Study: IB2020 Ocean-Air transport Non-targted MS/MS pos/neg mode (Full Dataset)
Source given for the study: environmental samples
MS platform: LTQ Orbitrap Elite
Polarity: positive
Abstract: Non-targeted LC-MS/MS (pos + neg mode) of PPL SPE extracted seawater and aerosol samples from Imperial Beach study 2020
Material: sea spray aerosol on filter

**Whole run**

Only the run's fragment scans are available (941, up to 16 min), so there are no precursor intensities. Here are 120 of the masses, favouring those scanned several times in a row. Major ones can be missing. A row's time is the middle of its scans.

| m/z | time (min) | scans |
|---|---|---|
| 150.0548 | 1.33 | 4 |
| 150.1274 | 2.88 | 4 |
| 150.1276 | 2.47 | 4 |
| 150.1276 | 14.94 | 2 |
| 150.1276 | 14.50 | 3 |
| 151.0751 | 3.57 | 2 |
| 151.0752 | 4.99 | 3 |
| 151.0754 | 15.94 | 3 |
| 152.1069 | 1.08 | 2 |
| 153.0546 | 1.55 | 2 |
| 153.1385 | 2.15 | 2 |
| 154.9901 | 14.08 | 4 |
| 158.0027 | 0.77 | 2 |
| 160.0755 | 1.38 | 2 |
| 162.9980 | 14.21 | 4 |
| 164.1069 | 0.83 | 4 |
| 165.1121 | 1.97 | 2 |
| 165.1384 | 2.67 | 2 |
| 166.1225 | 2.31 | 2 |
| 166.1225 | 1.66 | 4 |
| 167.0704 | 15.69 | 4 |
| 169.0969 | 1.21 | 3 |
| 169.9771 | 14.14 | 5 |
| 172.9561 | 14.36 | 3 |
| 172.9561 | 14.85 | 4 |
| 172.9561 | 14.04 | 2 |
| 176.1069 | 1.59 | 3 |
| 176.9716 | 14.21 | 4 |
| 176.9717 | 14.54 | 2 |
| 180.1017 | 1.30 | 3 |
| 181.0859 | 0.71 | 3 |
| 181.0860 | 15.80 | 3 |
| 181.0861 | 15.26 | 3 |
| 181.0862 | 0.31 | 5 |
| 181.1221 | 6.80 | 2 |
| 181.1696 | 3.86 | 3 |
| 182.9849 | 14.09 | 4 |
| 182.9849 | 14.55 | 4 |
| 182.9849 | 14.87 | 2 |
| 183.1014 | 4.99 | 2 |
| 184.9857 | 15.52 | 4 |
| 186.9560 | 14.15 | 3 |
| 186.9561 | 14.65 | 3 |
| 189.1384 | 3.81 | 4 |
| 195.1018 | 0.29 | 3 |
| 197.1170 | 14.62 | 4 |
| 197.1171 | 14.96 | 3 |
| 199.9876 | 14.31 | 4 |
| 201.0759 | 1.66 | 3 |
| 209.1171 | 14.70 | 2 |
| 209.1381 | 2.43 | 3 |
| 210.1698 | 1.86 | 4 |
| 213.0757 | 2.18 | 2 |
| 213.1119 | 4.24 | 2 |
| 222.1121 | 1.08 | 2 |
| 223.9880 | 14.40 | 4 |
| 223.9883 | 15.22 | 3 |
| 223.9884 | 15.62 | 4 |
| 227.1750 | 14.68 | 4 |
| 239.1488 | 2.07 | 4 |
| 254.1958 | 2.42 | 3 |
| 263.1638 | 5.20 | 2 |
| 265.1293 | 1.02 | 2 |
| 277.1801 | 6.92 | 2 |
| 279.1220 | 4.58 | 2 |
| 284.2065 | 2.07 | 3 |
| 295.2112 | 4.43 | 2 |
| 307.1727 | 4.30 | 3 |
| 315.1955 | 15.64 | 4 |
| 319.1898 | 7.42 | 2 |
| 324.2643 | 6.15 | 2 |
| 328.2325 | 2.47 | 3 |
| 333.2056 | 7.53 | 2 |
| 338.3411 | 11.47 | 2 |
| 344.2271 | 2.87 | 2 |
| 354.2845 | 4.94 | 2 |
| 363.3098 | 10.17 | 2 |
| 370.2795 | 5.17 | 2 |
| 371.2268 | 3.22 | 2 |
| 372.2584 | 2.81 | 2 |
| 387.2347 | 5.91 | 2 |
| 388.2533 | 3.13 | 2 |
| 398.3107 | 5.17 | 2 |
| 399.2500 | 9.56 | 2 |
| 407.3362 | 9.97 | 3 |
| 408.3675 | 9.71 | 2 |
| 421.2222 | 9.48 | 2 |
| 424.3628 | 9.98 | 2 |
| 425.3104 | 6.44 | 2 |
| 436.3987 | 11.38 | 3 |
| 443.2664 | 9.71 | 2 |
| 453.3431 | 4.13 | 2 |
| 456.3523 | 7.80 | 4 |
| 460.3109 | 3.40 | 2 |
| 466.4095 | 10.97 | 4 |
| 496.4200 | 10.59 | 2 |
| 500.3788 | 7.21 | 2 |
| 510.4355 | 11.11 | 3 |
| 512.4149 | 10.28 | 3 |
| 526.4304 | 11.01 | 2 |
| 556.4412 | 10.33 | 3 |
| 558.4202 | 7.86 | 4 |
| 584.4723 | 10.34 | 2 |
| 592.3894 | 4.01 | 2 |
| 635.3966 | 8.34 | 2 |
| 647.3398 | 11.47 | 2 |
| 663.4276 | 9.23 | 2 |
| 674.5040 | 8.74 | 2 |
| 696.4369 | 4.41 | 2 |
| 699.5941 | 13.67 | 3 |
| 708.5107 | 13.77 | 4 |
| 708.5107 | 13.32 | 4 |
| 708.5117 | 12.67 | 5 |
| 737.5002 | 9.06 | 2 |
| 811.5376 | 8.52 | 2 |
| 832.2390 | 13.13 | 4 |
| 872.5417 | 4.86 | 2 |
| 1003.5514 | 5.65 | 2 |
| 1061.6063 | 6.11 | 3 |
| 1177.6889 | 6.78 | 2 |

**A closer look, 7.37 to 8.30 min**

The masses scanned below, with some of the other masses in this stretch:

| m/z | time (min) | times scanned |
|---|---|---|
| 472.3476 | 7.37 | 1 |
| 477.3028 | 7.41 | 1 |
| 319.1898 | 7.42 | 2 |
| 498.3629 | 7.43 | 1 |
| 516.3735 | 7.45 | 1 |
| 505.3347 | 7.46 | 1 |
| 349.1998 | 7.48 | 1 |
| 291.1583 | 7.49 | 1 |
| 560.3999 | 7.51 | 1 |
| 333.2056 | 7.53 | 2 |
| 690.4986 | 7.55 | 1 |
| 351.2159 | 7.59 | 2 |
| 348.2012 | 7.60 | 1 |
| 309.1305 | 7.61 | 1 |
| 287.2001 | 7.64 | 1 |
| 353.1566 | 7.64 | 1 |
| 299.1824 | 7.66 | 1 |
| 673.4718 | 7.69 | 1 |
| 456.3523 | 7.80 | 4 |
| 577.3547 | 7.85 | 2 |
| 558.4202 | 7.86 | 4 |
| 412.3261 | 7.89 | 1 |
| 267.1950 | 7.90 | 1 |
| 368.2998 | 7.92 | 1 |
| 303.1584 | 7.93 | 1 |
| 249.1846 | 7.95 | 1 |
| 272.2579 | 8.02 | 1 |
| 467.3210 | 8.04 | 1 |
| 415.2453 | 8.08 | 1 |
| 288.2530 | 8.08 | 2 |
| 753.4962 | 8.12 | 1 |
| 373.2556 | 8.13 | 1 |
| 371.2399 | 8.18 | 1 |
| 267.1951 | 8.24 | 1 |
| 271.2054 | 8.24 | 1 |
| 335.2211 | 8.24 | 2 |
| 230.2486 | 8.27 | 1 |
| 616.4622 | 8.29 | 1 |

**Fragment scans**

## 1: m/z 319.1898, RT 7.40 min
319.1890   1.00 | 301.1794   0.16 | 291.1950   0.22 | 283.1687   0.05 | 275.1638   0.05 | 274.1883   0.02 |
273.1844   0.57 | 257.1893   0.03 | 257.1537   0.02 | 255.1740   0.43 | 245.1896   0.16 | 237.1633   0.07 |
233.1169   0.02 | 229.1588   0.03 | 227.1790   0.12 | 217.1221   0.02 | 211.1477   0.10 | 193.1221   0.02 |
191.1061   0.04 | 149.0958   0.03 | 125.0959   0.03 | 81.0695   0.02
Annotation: The ion is C19H27O4+. May be an in-source fragment.
Assigned peaks: 125.0959: C8H13O+ | 149.0958: C10H13O+ | 191.1061: C12H15O2+ | 193.1221: C12H17O2+ | 211.1477: C16H19+ | 227.1790: C17H23+ | 229.1588: C16H21O+ | 237.1633: C18H21+ | 245.1896: C17H25O+ | 255.1740: C18H23O+ | 257.1537: C17H21O2+ | 257.1893: C18H25O+ | 273.1844: C18H25O2+ | 275.1638: C17H23O3+ | 283.1687: C19H23O2+ | 291.1950: C18H27O3+ | 301.1794: C19H25O3+ | 319.1890: C19H27O4+ (precursor)

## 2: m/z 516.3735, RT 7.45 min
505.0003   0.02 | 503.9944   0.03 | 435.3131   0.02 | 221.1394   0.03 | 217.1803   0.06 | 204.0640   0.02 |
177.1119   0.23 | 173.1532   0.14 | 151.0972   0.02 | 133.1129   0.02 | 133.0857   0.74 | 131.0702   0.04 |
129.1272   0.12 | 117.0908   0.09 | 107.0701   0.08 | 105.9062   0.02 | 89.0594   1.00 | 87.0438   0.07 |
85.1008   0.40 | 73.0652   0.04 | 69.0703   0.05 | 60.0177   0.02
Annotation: Level 3: related to the [M+NH4]+ ion of Polidocanol, CCCCCCCCCCCCOCCOCCOCCOCCOCCOCCOCCOCCOCCO, with -C6H12 (-84.0939 Da). That gives C24H50O10 ([M+NH4]+). The link is tentative.
Assigned peaks: 69.0703: C5H9+ | 73.0652: C4H9O+ | 85.1008: C6H13+ | 87.0438: C4H7O2+ | 89.0594: C4H9O2+ | 107.0701: C4H11O3+ | 117.0908: C6H13O2+ | 129.1272: C8H17O+ | 131.0702: C6H11O3+ | 133.0857: C6H13O3+ | 173.1532: C10H21O2+ | 177.1119: C8H17O4+

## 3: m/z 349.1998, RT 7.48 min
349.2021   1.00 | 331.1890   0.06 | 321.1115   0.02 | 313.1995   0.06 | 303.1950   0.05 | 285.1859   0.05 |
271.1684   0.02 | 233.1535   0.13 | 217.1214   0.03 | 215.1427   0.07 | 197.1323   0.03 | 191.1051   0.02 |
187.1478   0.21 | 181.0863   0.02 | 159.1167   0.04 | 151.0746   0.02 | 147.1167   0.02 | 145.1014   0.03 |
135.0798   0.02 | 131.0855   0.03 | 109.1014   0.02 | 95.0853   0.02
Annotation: Best ion formula, uncertain: C20H29O5+.
Assigned peaks: 95.0853: C7H11+ | 109.1014: C8H13+ | 131.0855: C10H11+ | 135.0798: C9H11O+ | 145.1014: C11H13+ | 147.1167: C11H15+ | 151.0746: C9H11O2+ | 159.1167: C12H15+ | 181.0863: C10H13O3+ | 187.1478: C14H19+ | 197.1323: C15H17+ | 215.1427: C15H19O+ | 217.1214: C14H17O2+ | 233.1535: C15H21O2+ | 271.1684: C18H23O2+ | 303.1950: C19H27O3+ | 331.1890: C20H27O4+ | 349.2021: C20H29O5+ (precursor)

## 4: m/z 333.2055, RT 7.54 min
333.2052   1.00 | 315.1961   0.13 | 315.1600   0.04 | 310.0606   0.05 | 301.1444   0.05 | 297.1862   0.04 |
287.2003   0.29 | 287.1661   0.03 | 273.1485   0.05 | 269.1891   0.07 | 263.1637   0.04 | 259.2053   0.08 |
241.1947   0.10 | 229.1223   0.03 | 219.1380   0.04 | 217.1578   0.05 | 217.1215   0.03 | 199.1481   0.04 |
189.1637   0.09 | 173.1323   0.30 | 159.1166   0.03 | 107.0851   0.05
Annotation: C20H29O4+; most likely C20H28O4 as [M+H]+. No structure assigned.
Assigned peaks: 107.0851: C8H11+ | 159.1166: C12H15+ | 173.1323: C13H17+ | 189.1637: C14H21+ | 199.1481: C15H19+ | 217.1215: C14H17O2+ | 217.1578: C15H21O+ | 219.1380: C14H19O2+ | 229.1223: C15H17O2+ | 241.1947: C18H25+ | 259.2053: C18H27O+ | 263.1637: C16H23O3+ | 269.1891: C19H25O+ | 273.1485: C17H21O3+ | 287.2003: C19H27O2+ | 333.2052: C20H29O4+ (precursor)

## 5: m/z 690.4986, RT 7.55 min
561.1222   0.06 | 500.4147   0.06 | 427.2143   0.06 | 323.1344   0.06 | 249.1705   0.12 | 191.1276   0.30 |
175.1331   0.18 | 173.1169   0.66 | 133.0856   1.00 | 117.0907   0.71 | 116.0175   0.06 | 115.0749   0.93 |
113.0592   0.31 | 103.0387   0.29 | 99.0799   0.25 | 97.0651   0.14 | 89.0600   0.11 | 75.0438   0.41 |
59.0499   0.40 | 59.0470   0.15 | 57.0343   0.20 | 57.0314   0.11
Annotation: C33H72NO13+; most likely C33H68O13 as [M+NH4]+. No structure assigned.
Assigned peaks: 57.0343: C3H5O+ | 59.0499: C3H7O+ | 75.0438: C3H7O2+ | 89.0600: C4H9O2+ | 97.0651: C6H9O+ | 99.0799: C6H11O+ | 103.0387: C4H7O3+ | 113.0592: C6H9O2+ | 115.0749: C6H11O2+ | 117.0907: C6H13O2+ | 133.0856: C6H13O3+ | 173.1169: C9H17O3+ | 175.1331: C9H19O3+ | 191.1276: C9H19O4+

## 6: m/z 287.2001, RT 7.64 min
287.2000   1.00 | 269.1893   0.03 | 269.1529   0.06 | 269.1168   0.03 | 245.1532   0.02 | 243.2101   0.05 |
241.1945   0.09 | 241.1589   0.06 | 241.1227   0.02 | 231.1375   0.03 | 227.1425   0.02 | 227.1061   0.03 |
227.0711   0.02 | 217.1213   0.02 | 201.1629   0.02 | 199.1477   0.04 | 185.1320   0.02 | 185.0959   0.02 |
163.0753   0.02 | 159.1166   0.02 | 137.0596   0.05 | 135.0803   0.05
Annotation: The ion is C19H27O2+.
Assigned peaks: 135.0803: C9H11O+ | 137.0596: C8H9O2+ | 159.1166: C12H15+ | 163.0753: C10H11O2+ | 185.0959: C13H13O+ | 185.1320: C14H17+ | 199.1477: C15H19+ | 201.1629: C15H21+ | 217.1213: C14H17O2+ | 227.1425: C16H19O+ | 231.1375: C15H19O2+ | 241.1589: C17H21O+ | 241.1945: C18H25+ | 243.2101: C18H27+ | 245.1532: C16H21O2+ | 269.1893: C19H25O+ | 287.2000: C19H27O2+ (precursor)

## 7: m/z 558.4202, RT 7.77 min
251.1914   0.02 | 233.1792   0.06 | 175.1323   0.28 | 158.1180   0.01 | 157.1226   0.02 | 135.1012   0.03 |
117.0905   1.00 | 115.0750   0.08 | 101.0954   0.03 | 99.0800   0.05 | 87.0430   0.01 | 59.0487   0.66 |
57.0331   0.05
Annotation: [M+NH4]+ of C27H56O10: PPG (9), CC(O)COC(C)COC(C)COC(C)COC(C)COC(C)COC(C)COC(C)COC(C)CO. Likely class: Organooxygen compounds.
Candidates for C27H56O10 [M+NH4]+, with the chance of each: PPG (9), CC(O)COC(C)COC(C)COC(C)COC(C)COC(C)COC(C)COC(C)COC(C)CO, p=0.95 | other, p=0.05
Assigned peaks: 57.0331: C3H5O+ | 59.0487: C3H7O+ | 99.0800: C6H11O+ | 115.0750: C6H11O2+ | 117.0905: C6H13O2+ | 175.1323: C9H19O3+

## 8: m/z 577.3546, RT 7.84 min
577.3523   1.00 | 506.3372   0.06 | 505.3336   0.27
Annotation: [M+Na]+ of C27H54O11; best candidate, uncertain: CCCCCCCCOCCOCCOCCOCCOCCOCCOCCOCCOCCC(=O)O. Likely class: Carboxylic acids and derivatives.
Candidates for C27H54O11 [M+Na]+, with the chance of each: CCCCCCCCOCCOCCOCCOCCOCCOCCOCCOCCOCCC(=O)O, p=0.51 | other, p=0.49
Assigned peaks: 505.3336: C24H50NaO9+ | 577.3523: C27H54NaO11+ (precursor)

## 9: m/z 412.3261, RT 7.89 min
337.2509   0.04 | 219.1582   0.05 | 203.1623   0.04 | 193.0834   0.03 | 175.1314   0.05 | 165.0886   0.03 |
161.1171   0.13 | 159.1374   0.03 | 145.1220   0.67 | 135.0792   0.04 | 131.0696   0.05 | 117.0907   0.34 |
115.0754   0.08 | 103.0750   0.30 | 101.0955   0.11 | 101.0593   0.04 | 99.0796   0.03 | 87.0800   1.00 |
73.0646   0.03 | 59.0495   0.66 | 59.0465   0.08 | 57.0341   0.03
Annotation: C20H46NO7+; most likely C20H42O7 as [M+NH4]+. No structure assigned.
Candidates for C20H42O7 [M+NH4]+, with the chance of each: CCOCC(C)OCC(C)OCC(C)OCC(C)OCC(C)OCC(C)O, p=0.41 | CCOC(C)COC(C)COC(C)COC(C)COC(C)COC(C)CO, p=0.25 | other, p=0.34
Assigned peaks: 59.0495: C3H7O+ | 87.0800: C5H11O+ | 101.0593: C5H9O2+ | 101.0955: C6H13O+ | 103.0750: C5H11O2+ | 115.0754: C6H11O2+ | 117.0907: C6H13O2+ | 131.0696: C6H11O3+ | 145.1220: C8H17O2+ | 161.1171: C8H17O3+ | 175.1314: C9H19O3+ | 219.1582: C11H23O4+

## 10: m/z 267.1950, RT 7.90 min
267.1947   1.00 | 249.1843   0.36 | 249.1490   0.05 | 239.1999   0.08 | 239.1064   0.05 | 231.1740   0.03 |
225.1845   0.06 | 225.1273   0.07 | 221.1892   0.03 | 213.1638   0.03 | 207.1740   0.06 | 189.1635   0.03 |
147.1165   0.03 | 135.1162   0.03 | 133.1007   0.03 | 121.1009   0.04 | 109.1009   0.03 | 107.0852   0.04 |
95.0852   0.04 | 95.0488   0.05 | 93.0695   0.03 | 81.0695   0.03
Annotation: The ion is C16H27O3+.
Assigned peaks: 81.0695: C6H9+ | 93.0695: C7H9+ | 95.0488: C6H7O+ | 95.0852: C7H11+ | 107.0852: C8H11+ | 109.1009: C8H13+ | 121.1009: C9H13+ | 133.1007: C10H13+ | 135.1162: C10H15+ | 147.1165: C11H15+ | 189.1635: C14H21+ | 207.1740: C14H23O+ | 213.1638: C16H21+ | 221.1892: C15H25O+ | 225.1845: C14H25O2+ | 231.1740: C16H23O+ | 239.1999: C15H27O2+ | 249.1843: C16H25O2+ | 267.1947: C16H27O3+ (precursor)

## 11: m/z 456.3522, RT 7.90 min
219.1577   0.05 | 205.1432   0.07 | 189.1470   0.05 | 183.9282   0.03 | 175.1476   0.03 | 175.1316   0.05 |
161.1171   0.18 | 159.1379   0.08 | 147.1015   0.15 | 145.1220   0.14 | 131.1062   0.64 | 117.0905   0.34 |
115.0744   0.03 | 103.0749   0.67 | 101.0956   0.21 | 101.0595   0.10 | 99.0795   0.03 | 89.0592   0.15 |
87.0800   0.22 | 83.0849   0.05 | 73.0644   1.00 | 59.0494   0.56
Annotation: Best ion formula, uncertain: C22H50NO8+.
Assigned peaks: 59.0494: C3H7O+ | 73.0644: C4H9O+ | 83.0849: C6H11+ | 87.0800: C5H11O+ | 89.0592: C4H9O2+ | 101.0595: C5H9O2+ | 101.0956: C6H13O+ | 103.0749: C5H11O2+ | 117.0905: C6H13O2+ | 131.1062: C7H15O2+ | 145.1220: C8H17O2+ | 147.1015: C7H15O3+ | 159.1379: C9H19O2+ | 161.1171: C8H17O3+ | 175.1316: C9H19O3+ | 189.1470: C10H21O3+ | 205.1432: C10H21O4+ | 219.1577: C11H23O4+

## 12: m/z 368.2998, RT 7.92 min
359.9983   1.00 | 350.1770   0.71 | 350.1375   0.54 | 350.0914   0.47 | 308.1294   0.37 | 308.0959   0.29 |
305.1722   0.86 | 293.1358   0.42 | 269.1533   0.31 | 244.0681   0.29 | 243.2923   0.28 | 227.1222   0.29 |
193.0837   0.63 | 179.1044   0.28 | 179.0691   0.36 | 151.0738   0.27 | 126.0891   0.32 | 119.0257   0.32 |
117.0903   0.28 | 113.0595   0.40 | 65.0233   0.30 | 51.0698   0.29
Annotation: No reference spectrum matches. Formula: undetermined. Fragments with one fitting formula: 117.0903 C6H13O2+, 113.0595 C6H9O2+.

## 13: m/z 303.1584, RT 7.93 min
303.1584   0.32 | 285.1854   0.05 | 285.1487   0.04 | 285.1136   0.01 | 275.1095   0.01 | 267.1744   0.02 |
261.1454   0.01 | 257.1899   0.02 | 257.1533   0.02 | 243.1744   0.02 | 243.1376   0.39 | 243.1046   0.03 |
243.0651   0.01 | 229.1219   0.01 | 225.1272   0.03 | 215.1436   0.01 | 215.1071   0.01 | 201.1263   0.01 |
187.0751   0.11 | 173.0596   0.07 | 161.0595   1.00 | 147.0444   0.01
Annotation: C18H23O4+; most likely C18H22O4 as [M+H]+. No structure assigned.
Candidates for C18H22O4 [M+H]+, with the chance of each: COC(=O)C1(C)CCCC2(C)c3ccc(O)cc3C(=O)CC12, p=0.10 | COC(=O)C1(C)CCCC2(C)c3cc(O)c(O)cc3C=CC12, p=0.08 | COC(=O)C1(C)CCCC2(C)c3cc(O)ccc3C(=O)CC12 (in silico), p=0.03 | other, p=0.79
Assigned peaks: 161.0595: C10H9O2+ | 173.0596: C11H9O2+ | 187.0751: C12H11O2+ | 243.1376: C16H19O2+ | 303.1584: C18H23O4+ (precursor)

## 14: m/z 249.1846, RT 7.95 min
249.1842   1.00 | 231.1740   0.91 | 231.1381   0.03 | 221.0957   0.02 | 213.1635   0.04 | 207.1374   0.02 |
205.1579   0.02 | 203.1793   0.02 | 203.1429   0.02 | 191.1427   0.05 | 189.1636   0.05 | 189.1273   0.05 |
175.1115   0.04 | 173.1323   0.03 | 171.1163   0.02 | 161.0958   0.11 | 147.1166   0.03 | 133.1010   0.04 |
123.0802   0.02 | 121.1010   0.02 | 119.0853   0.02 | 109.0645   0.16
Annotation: The ion is C16H25O2+.
Assigned peaks: 109.0645: C7H9O+ | 161.0958: C11H13O+ | 175.1115: C12H15O+ | 189.1273: C13H17O+ | 189.1636: C14H21+ | 191.1427: C13H19O+ | 213.1635: C16H21+ | 231.1740: C16H23O+ | 249.1842: C16H25O2+ (precursor)

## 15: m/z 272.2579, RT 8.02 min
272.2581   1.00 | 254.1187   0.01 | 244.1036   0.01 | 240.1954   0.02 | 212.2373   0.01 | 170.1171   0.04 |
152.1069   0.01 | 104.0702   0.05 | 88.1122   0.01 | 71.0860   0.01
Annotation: C16H34NO2+; most likely C16H33NO2 as [M+H]+. No structure assigned.

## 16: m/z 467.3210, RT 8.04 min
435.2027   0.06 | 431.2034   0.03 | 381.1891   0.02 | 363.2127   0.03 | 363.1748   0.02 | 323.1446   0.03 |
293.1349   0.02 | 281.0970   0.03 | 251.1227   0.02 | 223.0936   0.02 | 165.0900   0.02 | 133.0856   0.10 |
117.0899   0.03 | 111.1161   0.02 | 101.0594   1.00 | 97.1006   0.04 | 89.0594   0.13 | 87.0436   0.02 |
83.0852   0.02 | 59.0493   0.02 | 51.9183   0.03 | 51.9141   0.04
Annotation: C23H47O9+; most likely C23H46O9 as [M+H]+. No structure assigned.
Candidates for C23H46O9 [M+H]+, with the chance of each: CC(=O)OC(C)COC(C)COC(C)COC(C)COC(C)COC(C)COC(C)CO (in silico), p=0.10 | CC(=O)OCC(C)OCC(C)OCC(C)OCC(C)OCC(C)OCC(C)OCC(C)O (in silico), p=0.04 | other, p=0.86
Assigned peaks: 89.0594: C4H9O2+ | 97.1006: C7H13+ | 101.0594: C5H9O2+ | 133.0856: C6H13O3+

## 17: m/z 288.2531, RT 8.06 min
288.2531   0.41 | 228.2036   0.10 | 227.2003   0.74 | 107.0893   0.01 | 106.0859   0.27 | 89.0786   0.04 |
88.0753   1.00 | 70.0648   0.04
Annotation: [M+H]+ of C16H33NO3; a weak lead is Lauryl diethanolamide, CCCCCCCCCCCC(=O)N(CCO)CCO or something close to it.
Assigned peaks: 88.0753: C4H10NO+ | 106.0859: C4H12NO2+ | 227.2003: C14H27O2+ | 288.2531: C16H34NO3+ (precursor)

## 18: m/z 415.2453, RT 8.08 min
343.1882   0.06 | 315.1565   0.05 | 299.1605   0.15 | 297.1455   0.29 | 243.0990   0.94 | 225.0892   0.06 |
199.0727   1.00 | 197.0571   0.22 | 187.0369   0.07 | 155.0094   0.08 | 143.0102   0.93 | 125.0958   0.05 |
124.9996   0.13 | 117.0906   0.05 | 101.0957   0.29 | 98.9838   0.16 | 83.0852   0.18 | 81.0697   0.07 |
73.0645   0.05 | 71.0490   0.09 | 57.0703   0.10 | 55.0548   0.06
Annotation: C18H40O8P+; most likely C18H39O8P as [M+H]+. No structure assigned. Likely class: Organic phosphoric acids and derivatives.
Assigned peaks: 55.0548: C4H7+ | 57.0703: C4H9+ | 71.0490: C4H7O+ | 73.0645: C4H9O+ | 81.0697: C6H9+ | 83.0852: C6H11+ | 98.9838: H4O4P+ | 101.0957: C6H13O+ | 117.0906: C6H13O2+ | 124.9996: C2H6O4P+ | 125.0958: C8H13O+ | 143.0102: C2H8O5P+ | 155.0094: C3H8O5P+ | 187.0369: C4H12O6P+ | 197.0571: C6H14O5P+ | 199.0727: C6H16O5P+ | 243.0990: C8H20O6P+ | 297.1455: C12H26O6P+ | 299.1605: C12H28O6P+ | 315.1565: C12H28O7P+

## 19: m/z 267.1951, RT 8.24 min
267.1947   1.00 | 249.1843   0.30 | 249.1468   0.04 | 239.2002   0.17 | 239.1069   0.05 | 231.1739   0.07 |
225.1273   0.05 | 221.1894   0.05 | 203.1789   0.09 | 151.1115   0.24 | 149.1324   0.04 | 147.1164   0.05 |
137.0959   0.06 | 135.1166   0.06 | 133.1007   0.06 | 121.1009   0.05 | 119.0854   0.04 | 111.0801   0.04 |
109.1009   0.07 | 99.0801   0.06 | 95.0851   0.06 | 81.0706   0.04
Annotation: The ion is C16H27O3+.
Candidates for C16H26O3 [M+H]+, with the chance of each: 5-Pentyl-2-furanheptanoic acid, CCCCCc1ccc(CCCCCCC(=O)O)o1, p=0.10 | 3,4-Dimethyl-5-propyl-2-furanheptanoic acid, CCCc1oc(CCCCCCC(=O)O)c(C)c1C, p=0.03 | other, p=0.87
Assigned peaks: 81.0706: C6H9+ | 95.0851: C7H11+ | 99.0801: C6H11O+ | 109.1009: C8H13+ | 111.0801: C7H11O+ | 119.0854: C9H11+ | 121.1009: C9H13+ | 133.1007: C10H13+ | 135.1166: C10H15+ | 137.0959: C9H13O+ | 147.1164: C11H15+ | 149.1324: C11H17+ | 151.1115: C10H15O+ | 203.1789: C15H23+ | 221.1894: C15H25O+ | 231.1739: C16H23O+ | 239.2002: C15H27O2+ | 249.1843: C16H25O2+ | 267.1947: C16H27O3+ (precursor)

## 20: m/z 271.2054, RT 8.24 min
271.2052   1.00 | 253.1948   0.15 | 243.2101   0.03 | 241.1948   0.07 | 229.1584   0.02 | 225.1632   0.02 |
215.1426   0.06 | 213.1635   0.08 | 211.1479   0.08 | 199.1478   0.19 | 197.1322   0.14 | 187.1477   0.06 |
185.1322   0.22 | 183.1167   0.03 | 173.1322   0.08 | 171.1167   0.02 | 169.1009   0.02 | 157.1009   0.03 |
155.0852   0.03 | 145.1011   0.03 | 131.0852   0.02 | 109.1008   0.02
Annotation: The ion is C19H27O+.
Assigned peaks: 109.1008: C8H13+ | 131.0852: C10H11+ | 145.1011: C11H13+ | 155.0852: C12H11+ | 157.1009: C12H13+ | 169.1009: C13H13+ | 171.1167: C13H15+ | 173.1322: C13H17+ | 183.1167: C14H15+ | 185.1322: C14H17+ | 187.1477: C14H19+ | 197.1322: C15H17+ | 199.1478: C15H19+ | 211.1479: C16H19+ | 213.1635: C16H21+ | 215.1426: C15H19O+ | 225.1632: C17H21+ | 229.1584: C16H21O+ | 241.1948: C18H25+ | 243.2101: C18H27+ | 253.1948: C19H25+ | 271.2052: C19H27O+ (precursor)

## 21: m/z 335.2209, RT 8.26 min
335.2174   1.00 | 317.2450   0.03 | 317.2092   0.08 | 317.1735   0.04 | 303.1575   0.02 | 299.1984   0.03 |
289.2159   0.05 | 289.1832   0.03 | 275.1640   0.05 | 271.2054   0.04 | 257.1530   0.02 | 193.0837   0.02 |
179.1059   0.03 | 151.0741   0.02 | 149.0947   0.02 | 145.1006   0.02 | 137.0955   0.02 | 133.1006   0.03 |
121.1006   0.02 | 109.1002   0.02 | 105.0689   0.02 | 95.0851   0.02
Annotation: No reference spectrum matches. Formula: undetermined. Precursor loses H2O to 317.2092, 2 H2O to 299.1984, CH2O2 to 289.2159, CH2O2 + H2O to 271.2054. Fragments with one fitting formula: 145.1006 C11H13+, 137.0955 C9H13O+, 133.1006 C10H13+, 121.1006 C9H13+, 95.0851 C7H11+.

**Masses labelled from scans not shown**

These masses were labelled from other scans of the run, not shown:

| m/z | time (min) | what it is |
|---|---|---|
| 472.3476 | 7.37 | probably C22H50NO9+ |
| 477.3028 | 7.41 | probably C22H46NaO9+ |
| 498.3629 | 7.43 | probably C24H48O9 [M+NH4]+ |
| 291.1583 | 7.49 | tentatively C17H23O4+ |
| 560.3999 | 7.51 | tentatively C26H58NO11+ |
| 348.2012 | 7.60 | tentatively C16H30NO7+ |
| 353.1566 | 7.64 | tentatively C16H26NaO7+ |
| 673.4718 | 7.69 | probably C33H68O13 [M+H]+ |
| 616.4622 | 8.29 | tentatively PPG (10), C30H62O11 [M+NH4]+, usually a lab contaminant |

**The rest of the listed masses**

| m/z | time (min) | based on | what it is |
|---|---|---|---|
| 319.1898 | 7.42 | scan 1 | C19H27O4+ |
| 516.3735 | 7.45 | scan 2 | probably C24H50O10 [M+NH4]+ |
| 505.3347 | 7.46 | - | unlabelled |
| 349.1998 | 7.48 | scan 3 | tentatively C20H29O5+ |
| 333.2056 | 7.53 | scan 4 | probably C20H28O4 [M+H]+ |
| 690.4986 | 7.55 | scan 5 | probably C33H68O13 [M+NH4]+ |
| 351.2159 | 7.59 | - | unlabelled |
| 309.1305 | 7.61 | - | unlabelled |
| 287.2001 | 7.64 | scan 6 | C19H27O2+ |
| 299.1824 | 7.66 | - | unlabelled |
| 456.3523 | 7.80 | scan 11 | tentatively C22H50NO8+ |
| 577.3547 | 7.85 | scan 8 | tentatively CCCCCCCCOCCOCCOCCOCCOCCOCCOCCOCCOCCC(=O)O, C27H54O11 [M+Na]+, usually a lab contaminant |
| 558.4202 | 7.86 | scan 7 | PPG (9), C27H56O10 [M+NH4]+, usually a lab contaminant |
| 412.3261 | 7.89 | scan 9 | probably C20H42O7 [M+NH4]+ |
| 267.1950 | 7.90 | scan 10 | C16H27O3+ |
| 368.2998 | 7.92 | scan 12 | unlabelled |
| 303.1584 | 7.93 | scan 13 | probably C18H22O4 [M+H]+ |
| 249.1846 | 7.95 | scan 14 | C16H25O2+ |
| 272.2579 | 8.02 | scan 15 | probably C16H33NO2 [M+H]+ |
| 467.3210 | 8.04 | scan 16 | probably C23H46O9 [M+H]+ |
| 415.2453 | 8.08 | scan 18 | probably C18H39O8P [M+H]+ |
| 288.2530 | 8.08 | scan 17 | tentatively Lauryl diethanolamide or an isomer, C16H33NO3 [M+H]+, usually a lab contaminant |
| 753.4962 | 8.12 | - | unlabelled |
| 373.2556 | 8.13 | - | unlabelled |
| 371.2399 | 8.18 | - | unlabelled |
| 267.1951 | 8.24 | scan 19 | C16H27O3+ |
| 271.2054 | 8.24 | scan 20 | C19H27O+ |
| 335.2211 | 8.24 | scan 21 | unlabelled |
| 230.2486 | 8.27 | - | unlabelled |